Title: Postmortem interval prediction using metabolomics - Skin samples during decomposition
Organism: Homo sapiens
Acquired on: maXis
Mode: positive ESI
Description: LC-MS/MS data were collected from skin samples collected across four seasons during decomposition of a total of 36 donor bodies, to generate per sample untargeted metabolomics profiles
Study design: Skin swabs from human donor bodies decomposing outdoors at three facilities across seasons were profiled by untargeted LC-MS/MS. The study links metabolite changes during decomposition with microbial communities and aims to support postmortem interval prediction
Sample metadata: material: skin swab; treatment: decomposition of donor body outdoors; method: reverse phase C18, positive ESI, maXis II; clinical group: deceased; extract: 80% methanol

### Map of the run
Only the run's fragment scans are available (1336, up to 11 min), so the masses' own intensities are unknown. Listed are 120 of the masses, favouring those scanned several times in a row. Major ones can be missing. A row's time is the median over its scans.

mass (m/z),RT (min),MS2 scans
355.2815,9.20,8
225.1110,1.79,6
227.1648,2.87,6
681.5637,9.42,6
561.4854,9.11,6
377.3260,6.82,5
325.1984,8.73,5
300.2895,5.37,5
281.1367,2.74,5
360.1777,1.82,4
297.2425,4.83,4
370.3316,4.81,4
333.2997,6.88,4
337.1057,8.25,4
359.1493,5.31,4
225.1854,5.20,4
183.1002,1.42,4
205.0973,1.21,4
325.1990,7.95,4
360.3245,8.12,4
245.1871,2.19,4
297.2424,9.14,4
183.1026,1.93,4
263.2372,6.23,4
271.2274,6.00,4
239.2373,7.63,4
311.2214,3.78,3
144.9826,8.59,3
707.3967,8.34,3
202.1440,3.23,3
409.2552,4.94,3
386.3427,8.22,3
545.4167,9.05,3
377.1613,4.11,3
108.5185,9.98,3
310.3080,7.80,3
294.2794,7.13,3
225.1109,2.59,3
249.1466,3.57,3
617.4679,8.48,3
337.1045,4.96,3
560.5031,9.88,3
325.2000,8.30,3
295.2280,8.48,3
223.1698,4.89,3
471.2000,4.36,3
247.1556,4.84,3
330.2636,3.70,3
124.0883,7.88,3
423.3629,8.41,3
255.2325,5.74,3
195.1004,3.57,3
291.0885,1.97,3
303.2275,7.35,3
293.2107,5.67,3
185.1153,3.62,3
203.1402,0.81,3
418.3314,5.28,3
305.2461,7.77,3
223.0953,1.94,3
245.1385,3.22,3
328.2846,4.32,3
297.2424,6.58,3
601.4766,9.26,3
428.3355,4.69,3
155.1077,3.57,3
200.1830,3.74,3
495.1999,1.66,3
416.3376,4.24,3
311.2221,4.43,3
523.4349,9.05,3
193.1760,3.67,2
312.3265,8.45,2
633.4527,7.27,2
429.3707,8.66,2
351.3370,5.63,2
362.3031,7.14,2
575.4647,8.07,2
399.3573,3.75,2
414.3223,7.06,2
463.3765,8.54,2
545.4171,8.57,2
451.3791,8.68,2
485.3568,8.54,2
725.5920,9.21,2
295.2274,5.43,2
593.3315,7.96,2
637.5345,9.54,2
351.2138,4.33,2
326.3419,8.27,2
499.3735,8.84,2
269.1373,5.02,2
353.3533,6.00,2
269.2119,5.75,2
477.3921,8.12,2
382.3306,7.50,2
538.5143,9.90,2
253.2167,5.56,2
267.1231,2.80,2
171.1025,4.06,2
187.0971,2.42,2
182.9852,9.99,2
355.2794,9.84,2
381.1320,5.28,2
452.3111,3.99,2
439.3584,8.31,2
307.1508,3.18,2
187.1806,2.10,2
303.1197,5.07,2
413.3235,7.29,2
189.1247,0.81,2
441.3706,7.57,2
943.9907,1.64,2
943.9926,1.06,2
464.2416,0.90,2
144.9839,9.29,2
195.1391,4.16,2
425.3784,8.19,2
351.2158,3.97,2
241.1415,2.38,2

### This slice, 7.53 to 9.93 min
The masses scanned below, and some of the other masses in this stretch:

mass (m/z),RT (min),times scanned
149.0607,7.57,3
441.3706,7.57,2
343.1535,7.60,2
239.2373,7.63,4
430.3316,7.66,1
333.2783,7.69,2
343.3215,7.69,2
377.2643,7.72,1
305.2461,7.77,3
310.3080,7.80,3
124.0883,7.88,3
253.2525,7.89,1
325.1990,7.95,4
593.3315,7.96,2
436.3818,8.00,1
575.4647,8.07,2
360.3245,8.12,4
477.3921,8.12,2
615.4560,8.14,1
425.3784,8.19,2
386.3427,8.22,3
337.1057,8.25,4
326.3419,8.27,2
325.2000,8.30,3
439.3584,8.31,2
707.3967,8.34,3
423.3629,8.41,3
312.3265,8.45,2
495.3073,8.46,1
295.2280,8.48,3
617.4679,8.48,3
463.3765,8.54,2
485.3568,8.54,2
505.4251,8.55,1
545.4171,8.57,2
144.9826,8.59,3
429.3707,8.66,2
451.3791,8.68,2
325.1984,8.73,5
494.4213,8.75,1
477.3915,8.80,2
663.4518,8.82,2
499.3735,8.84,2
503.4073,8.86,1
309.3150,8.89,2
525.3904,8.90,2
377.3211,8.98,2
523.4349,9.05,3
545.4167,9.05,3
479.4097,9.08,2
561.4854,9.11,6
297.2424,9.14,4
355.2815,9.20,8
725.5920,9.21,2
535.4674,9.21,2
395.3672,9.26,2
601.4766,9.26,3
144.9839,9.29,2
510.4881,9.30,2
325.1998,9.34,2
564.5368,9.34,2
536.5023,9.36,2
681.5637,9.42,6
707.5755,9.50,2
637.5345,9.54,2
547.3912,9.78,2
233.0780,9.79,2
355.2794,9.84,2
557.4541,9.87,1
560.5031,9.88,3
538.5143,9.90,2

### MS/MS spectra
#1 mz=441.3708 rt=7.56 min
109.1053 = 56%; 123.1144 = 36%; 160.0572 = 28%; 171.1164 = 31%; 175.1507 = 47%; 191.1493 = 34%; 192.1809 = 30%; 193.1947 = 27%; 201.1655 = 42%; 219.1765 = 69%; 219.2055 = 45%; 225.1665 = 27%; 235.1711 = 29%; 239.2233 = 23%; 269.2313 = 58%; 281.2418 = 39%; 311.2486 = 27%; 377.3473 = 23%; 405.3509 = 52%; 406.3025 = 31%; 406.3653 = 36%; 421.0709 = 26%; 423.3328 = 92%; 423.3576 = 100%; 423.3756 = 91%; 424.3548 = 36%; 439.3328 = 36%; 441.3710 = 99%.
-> Tentative composition C30H49O2+. Some main peaks are unassigned, so the spectrum may be mixed.

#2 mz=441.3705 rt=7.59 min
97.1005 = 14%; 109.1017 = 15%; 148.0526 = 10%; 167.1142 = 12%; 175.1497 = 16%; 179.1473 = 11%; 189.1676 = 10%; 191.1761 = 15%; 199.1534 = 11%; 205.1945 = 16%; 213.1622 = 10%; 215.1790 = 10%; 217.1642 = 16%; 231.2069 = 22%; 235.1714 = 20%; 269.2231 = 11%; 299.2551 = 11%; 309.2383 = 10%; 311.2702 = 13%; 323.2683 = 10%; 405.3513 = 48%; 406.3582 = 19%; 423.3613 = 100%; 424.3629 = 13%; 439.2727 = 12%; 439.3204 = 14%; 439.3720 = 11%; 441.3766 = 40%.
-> The ion is C30H49O2+.
Peaks:
  97.1005 = C7H13+
  109.1017 = C8H13+
  175.1497 = C13H19+
  205.1945 = C15H25+
  213.1622 = C16H21+
  215.1790 = C16H23+
  235.1714 = C15H23O2+
  311.2702 = C23H35+
  405.3513 = C30H45+
  423.3613 = C30H47O+

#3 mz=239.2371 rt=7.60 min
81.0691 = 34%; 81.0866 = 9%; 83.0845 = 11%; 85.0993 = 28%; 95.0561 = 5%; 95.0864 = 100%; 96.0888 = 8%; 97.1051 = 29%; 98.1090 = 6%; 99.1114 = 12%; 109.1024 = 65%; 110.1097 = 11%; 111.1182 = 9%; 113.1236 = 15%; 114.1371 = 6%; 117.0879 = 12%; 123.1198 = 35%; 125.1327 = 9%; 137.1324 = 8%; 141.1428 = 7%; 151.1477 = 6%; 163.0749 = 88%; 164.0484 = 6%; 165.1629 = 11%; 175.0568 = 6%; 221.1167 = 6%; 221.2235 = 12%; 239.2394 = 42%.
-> The ion is C16H31O+. This scan alone may not settle the call.
Peaks:
  81.0691 = C6H9+
  83.0845 = C6H11+
  95.0864 = C7H11+
  109.1024 = C8H13+
  111.1182 = C8H15+
  125.1327 = C9H17+
  137.1324 = C10H17+
  151.1477 = C11H19+
  165.1629 = C12H21+
  239.2394 = C16H31O+ precursor

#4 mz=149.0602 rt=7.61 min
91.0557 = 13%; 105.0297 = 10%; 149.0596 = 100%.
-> Likely formula C9H8O2 ([M+H]+, ion C9H9O2+).
Peaks:
  91.0557 = C7H7+
  149.0596 = C9H9O2+ precursor

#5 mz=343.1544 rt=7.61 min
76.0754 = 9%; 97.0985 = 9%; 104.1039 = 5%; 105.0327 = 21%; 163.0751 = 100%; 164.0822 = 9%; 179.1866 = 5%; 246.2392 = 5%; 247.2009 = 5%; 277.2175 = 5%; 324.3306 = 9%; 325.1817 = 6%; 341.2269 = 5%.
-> [M+H]+ of C20H22O5; best candidate, uncertain: Di(propylene glycol) dibenzoate, CC(COCC(C)OC(=O)c1ccccc1)OC(=O)c1ccccc1. This scan alone may not settle the call.
Peaks:
  105.0327 = C7H5O+
  163.0751 = C10H11O2+
Chance of each structure for C20H22O5 [M+H]+:
  Di(propylene glycol) dibenzoate, CC(COCC(C)OC(=O)c1ccccc1)OC(=O)c1ccccc1: 59%
  2-(2-benzoyloxypropoxy)propyl benzoate, CC(COC(=O)c1ccccc1)OCC(C)OC(=O)c1ccccc1: 8%
  3-(3-benzoyloxypropoxy)propyl benzoate, O=C(OCCCOCCCOC(=O)c1ccccc1)c1ccccc1: 5%
  none of these: 28%

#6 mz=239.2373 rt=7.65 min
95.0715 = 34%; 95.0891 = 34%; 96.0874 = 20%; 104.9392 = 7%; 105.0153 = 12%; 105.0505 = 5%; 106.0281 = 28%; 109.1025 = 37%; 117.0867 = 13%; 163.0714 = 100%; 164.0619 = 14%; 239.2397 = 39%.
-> The ion is C16H31O+. This scan alone may not settle the call. Some main peaks are unassigned, so the spectrum may be mixed.

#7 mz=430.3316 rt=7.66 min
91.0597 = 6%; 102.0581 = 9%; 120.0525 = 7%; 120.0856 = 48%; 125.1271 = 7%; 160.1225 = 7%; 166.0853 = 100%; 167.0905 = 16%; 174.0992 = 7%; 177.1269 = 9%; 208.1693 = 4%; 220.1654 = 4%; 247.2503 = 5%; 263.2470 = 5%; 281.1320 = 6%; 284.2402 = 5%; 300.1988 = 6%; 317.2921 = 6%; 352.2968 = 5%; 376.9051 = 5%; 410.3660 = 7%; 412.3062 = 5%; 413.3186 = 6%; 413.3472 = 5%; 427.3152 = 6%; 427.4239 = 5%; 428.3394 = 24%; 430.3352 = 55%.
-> The ion is C27H44NO3+.
Peaks:
  166.0853 = C9H12NO2+
  177.1269 = C12H17O+
  208.1693 = C13H22NO+
  284.2402 = C20H30N+
  300.1988 = C19H26NO2+
  430.3352 = C27H44NO3+ precursor

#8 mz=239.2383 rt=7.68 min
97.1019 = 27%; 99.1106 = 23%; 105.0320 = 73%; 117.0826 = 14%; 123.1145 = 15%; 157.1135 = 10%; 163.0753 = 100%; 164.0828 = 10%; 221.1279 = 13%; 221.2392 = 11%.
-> Tentative composition C16H31O+. This scan alone may not settle the call. Some main peaks are unassigned, so the spectrum may be mixed.

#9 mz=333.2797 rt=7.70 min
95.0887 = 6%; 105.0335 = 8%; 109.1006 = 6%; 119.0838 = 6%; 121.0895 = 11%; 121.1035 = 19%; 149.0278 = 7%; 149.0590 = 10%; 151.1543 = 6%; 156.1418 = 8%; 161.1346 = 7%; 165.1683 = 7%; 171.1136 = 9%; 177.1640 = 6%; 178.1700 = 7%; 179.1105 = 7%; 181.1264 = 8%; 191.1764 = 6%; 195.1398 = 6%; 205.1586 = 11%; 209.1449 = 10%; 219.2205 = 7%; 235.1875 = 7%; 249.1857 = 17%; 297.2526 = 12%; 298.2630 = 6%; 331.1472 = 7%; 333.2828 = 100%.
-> Tentative composition C22H37O2+. This scan alone may not settle the call.

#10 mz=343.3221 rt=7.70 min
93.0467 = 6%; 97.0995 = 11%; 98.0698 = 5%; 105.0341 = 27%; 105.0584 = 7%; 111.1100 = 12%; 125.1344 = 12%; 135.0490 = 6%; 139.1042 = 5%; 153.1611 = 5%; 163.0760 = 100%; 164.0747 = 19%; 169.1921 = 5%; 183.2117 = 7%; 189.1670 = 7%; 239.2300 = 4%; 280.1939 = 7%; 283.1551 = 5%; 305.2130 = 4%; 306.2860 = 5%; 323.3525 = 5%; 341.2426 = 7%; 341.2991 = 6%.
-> Tentative composition C21H43O3+. This scan alone may not settle the call.

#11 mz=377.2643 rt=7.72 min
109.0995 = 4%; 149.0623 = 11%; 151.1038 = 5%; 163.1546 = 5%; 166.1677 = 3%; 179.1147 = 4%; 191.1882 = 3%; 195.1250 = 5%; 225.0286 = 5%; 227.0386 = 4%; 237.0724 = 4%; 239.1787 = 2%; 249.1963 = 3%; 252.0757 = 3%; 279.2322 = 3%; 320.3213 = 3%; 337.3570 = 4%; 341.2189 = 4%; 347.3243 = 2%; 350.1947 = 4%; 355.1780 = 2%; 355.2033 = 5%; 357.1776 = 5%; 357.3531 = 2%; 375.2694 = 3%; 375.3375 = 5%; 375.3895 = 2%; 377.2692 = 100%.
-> Tentative composition C21H38NaO4+. This ion alone may not settle the call.

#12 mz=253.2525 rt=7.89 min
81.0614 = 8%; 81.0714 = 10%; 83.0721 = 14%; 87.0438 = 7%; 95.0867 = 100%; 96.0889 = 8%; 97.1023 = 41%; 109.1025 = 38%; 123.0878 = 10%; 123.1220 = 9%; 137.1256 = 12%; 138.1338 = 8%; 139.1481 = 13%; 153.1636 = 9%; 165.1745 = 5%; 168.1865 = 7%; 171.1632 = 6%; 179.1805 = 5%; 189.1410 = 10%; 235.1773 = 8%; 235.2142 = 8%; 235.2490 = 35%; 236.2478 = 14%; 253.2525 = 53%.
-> Tentative composition C17H33O+. This scan alone may not settle the call.
Peaks:
  81.0714 = C6H9+
  95.0867 = C7H11+
  97.1023 = C7H13+
  109.1025 = C8H13+
  139.1481 = C10H19+
  153.1636 = C11H21+
  179.1805 = C13H23+
  253.2525 = C17H33O+ precursor
Chance of each structure for C17H32O [M+H]+:
  CC1CCC(C2(O)CC(C)CCC2C(C)C)CC1: 13%
  4-(4-pentylcyclohexyl)cyclohexan-1-ol, CCCCCC1CCC(C2CCC(O)CC2)CC1: 9%
  CC1CCCC(C2(O)CC(C)CCC2C(C)C)C1: 8%
  9-Cycloheptadecen-1-ol, OC1CCCCCCCC=CCCCCCCC1: 5%
  none of these: 65%

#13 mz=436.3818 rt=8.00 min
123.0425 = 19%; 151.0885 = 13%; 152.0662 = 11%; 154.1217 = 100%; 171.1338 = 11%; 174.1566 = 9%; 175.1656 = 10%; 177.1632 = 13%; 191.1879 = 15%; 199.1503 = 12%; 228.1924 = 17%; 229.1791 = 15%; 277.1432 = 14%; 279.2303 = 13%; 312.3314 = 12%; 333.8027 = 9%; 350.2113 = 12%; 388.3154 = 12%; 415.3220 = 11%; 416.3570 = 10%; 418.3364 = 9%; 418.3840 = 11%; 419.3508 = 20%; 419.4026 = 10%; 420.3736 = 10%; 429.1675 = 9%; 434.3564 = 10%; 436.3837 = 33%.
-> Formula candidates: C27H50NO3+, score 0.14.

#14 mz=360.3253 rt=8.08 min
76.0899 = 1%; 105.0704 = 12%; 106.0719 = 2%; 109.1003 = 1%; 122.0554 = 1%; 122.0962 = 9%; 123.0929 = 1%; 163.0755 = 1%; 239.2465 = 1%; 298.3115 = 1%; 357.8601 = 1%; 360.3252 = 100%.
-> Likely formula C24H41NO ([M+H]+, ion C24H42NO+). Class: Fatty Acyls.
Peaks:
  105.0704 = C8H9+
  109.1003 = C8H13+
  122.0962 = C8H12N+
  360.3252 = C24H42NO+ precursor

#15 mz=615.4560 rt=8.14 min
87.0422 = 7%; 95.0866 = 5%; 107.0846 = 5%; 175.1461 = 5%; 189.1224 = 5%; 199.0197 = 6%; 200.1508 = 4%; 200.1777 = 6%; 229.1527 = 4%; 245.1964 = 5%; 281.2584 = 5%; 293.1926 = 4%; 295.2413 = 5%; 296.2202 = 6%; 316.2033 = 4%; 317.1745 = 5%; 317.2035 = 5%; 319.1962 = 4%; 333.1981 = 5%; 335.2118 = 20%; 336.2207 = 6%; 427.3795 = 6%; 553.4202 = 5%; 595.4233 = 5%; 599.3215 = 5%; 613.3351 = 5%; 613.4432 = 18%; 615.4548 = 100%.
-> Small ions: 95.0866 C7H11+.

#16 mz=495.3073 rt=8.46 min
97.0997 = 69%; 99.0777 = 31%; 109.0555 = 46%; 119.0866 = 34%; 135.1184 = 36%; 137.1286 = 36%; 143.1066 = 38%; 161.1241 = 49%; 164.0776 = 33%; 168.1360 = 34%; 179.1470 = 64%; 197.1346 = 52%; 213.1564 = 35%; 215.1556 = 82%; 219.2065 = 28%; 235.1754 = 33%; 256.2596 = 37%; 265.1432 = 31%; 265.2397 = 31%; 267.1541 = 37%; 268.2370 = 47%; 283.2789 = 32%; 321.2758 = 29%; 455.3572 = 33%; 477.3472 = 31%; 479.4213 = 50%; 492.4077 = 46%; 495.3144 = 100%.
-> Small ions: 135.1184 C10H15+, 97.0997 C7H13+.

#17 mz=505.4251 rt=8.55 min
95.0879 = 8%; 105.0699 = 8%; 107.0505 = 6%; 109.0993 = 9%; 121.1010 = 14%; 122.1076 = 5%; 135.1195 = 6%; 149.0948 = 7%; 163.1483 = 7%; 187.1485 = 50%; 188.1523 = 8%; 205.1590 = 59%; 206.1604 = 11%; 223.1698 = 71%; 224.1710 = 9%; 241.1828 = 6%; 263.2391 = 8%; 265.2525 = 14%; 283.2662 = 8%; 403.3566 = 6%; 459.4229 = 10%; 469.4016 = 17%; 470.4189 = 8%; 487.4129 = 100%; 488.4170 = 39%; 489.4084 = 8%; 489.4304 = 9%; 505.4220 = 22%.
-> Tentative composition C32H57O4+.
Peaks:
  105.0699 = C8H9+
  107.0505 = C7H7O+
  121.1010 = C9H13+
  149.0948 = C10H13O+
  163.1483 = C12H19+
  187.1485 = C14H19+
  205.1590 = C14H21O+
  223.1698 = C14H23O2+
  263.2391 = C18H31O+
  265.2525 = C18H33O+
  283.2662 = C18H35O2+
  403.3566 = C27H47O2+
  459.4229 = C31H55O2+
  469.4016 = C32H53O2+
  487.4129 = C32H55O3+
  505.4220 = C32H57O4+ precursor

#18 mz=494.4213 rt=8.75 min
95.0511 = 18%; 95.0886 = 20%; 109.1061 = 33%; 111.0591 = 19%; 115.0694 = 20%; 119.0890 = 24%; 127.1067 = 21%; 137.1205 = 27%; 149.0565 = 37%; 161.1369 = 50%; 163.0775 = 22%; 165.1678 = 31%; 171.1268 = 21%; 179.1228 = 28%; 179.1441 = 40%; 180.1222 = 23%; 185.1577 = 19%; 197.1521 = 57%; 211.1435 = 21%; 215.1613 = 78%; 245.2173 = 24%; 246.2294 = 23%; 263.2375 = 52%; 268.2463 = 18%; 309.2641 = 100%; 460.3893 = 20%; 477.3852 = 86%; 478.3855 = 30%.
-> Tentative composition C30H56NO4+. This ion alone may not settle the call. Some main peaks are unassigned, so the spectrum may be mixed.

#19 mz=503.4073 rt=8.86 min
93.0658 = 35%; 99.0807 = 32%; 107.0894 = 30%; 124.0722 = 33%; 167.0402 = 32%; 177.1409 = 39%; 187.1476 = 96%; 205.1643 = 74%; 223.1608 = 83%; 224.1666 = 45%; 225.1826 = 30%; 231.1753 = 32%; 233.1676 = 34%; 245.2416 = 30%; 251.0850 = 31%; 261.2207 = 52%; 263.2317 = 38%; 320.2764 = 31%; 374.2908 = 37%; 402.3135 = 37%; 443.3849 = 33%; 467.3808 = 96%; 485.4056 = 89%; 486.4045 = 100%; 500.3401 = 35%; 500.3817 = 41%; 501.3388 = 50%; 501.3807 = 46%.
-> Tentative composition C32H55O4+. Some main peaks are unassigned, so the spectrum may be mixed.

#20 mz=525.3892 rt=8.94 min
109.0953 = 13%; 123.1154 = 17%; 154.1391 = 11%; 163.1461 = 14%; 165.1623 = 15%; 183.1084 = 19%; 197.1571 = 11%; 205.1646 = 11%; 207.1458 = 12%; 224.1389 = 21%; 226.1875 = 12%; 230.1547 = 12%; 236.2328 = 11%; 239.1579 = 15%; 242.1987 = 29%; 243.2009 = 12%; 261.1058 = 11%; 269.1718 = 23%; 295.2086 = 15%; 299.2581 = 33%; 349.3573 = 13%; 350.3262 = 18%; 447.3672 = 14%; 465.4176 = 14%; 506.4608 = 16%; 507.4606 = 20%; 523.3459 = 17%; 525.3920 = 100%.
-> Neutral losses: C6H8O6 to 349.3573. Formula candidates: C29H53N2O6+, score 0.14.

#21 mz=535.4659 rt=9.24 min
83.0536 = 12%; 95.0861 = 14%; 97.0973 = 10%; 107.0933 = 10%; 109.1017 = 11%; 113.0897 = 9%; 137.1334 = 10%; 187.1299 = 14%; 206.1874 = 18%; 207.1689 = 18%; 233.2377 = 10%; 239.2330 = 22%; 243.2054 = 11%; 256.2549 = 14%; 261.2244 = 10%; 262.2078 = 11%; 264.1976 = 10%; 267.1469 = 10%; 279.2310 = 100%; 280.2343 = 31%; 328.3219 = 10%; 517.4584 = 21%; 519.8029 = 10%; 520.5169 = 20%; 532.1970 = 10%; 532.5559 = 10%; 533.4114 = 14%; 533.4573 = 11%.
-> Neutral losses: H2O to 517.4584. Small ions: 137.1334 C10H17+, 109.1017 C8H13+, 95.0861 C7H11+.

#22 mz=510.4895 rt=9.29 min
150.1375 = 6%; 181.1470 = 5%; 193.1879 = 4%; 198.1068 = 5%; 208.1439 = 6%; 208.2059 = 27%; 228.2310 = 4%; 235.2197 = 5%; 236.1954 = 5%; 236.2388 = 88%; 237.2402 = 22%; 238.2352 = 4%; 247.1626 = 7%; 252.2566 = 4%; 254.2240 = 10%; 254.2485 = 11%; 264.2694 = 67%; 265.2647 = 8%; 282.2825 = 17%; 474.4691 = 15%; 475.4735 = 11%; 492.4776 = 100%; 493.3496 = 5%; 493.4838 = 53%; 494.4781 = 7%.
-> ceramide; Cer 32:1;O2; C32H63NO3; [M+H]+.
Peaks:
  208.2059 = C14H26N+
  228.2310 = C14H30NO+
  236.2388 = C16H30N+
  254.2485 = C16H32NO+
  264.2694 = C18H34N+
  282.2825 = C18H36NO+
  474.4691 = C32H60NO+
  492.4776 = C32H62NO2+

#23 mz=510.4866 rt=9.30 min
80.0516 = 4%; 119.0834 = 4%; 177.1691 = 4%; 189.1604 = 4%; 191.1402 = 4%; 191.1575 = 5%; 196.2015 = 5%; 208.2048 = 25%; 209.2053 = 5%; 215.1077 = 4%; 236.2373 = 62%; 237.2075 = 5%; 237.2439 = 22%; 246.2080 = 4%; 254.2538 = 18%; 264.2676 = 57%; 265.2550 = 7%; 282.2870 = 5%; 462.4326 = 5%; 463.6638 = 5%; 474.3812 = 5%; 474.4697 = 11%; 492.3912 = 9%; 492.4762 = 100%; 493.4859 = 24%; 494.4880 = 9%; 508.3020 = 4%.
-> Likely formula C32H63NO3 ([M+H]+, ion C32H64NO3+).
Peaks:
  208.2048 = C14H26N+
  236.2373 = C16H30N+
  246.2080 = C13H28NO3+
  264.2676 = C18H34N+
  265.2550 = C18H33O+
  462.4326 = C30H56NO2+
  474.4697 = C32H60NO+
  492.4762 = C32H62NO2+

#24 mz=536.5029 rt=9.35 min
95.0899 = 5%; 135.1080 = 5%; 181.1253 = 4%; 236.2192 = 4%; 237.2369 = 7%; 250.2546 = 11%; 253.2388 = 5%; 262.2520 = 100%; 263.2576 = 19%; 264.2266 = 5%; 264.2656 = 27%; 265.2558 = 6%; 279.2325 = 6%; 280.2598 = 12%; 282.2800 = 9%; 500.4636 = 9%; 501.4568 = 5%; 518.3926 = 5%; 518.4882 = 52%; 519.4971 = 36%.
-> Likely formula C34H65NO3 ([M+H]+, ion C34H66NO3+). Class: Sphingolipids.
Peaks:
  250.2546 = C17H32N+
  262.2520 = C18H32N+
  279.2325 = C18H31O2+
  282.2800 = C18H36NO+
  518.4882 = C34H64NO2+

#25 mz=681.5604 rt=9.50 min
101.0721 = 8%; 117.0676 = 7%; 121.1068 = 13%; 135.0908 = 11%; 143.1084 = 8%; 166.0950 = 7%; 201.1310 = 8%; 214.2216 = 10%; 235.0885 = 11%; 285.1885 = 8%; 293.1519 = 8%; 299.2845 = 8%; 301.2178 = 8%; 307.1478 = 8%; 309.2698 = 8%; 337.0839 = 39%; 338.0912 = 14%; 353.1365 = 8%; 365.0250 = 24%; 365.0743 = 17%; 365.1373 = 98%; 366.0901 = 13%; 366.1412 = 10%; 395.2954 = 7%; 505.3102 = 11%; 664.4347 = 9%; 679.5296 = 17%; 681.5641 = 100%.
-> Small ions: 143.1084 C8H15O2+, 101.0721 C4H9N2O+.

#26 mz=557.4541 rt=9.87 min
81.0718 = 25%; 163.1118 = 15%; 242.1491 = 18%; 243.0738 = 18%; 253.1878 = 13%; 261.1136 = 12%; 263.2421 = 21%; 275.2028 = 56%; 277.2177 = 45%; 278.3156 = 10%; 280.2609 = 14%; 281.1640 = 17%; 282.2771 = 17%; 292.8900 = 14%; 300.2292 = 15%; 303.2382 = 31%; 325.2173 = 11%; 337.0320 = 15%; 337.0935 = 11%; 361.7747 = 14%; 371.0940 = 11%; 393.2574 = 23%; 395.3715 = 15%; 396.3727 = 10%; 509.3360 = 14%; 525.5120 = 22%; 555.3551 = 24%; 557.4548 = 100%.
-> Tentative composition C36H61O4+. Some main peaks are unassigned, so the spectrum may be mixed.

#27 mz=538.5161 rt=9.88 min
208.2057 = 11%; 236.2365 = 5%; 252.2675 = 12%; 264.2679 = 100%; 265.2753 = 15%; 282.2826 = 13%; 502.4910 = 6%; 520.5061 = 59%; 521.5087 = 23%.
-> Level 3: Cer 18:1;O2/16:0 | C34H67NO3 | [M+H]+. Double-bond positions are not determined.
Peaks:
  208.2057 = C14H26N+
  236.2365 = C16H30N+
  252.2675 = C17H34N+
  264.2679 = C18H34N+
  520.5061 = C34H66NO2+

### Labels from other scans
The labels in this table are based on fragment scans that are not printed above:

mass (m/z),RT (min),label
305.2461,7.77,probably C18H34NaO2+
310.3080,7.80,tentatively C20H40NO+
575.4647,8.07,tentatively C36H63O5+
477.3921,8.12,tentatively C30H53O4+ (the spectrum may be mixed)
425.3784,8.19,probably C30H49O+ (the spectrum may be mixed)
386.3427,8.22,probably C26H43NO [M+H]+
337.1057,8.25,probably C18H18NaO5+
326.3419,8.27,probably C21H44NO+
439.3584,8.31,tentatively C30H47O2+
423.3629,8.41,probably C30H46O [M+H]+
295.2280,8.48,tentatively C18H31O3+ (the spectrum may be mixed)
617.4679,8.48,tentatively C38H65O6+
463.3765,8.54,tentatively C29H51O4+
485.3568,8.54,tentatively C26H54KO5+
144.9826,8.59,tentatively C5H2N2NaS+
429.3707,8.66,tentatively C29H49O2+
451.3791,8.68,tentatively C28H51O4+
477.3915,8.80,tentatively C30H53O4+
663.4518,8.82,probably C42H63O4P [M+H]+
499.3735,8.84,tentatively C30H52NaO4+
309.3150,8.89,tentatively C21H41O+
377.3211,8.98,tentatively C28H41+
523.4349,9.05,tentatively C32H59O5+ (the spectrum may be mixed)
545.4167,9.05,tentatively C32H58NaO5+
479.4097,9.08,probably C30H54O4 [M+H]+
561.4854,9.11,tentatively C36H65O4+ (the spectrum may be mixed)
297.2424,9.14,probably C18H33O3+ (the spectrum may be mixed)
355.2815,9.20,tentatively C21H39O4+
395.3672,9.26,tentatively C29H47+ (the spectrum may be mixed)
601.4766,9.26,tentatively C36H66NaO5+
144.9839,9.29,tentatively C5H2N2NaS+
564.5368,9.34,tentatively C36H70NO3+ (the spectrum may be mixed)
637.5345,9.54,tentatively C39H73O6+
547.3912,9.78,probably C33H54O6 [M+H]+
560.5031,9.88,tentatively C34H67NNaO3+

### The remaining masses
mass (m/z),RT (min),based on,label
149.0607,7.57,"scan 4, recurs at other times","probably C9H8O2 [M+H]+ (perhaps background, or a peak's tail)"
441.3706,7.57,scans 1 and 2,tentatively C30H49O2+ (the spectrum may be mixed)
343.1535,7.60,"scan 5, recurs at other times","tentatively Di(propylene glycol) dibenzoate, C20H22O5 [M+H]+, usually a lab contaminant (perhaps background, or a peak's tail)"
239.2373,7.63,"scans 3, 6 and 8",probably C16H31O+
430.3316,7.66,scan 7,C27H44NO3+
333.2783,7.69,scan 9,tentatively C22H37O2+
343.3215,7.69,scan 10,tentatively C21H43O3+
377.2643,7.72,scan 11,tentatively C21H38NaO4+
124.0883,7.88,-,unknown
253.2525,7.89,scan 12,tentatively C17H33O+
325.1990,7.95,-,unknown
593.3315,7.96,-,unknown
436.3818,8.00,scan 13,unknown
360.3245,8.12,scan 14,probably C24H41NO [M+H]+
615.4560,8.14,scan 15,unknown
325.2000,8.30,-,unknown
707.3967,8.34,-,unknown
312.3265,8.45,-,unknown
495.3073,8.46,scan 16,unknown
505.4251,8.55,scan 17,tentatively C32H57O4+
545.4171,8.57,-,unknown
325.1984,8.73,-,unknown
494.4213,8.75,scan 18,tentatively C30H56NO4+ (the spectrum may be mixed)
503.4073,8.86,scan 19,tentatively C32H55O4+ (the spectrum may be mixed)
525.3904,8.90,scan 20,unknown
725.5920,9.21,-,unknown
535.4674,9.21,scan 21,unknown
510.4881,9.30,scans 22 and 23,"Cer 32:1;O2, C32H63NO3 [M+H]+"
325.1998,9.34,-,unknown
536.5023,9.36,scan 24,probably C34H65NO3 [M+H]+
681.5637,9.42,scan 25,unknown
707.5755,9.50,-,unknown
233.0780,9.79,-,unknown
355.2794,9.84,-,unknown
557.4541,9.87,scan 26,tentatively C36H61O4+ (the spectrum may be mixed)
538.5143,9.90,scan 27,"Cer 18:1;O2/16:0, C34H67NO3 [M+H]+"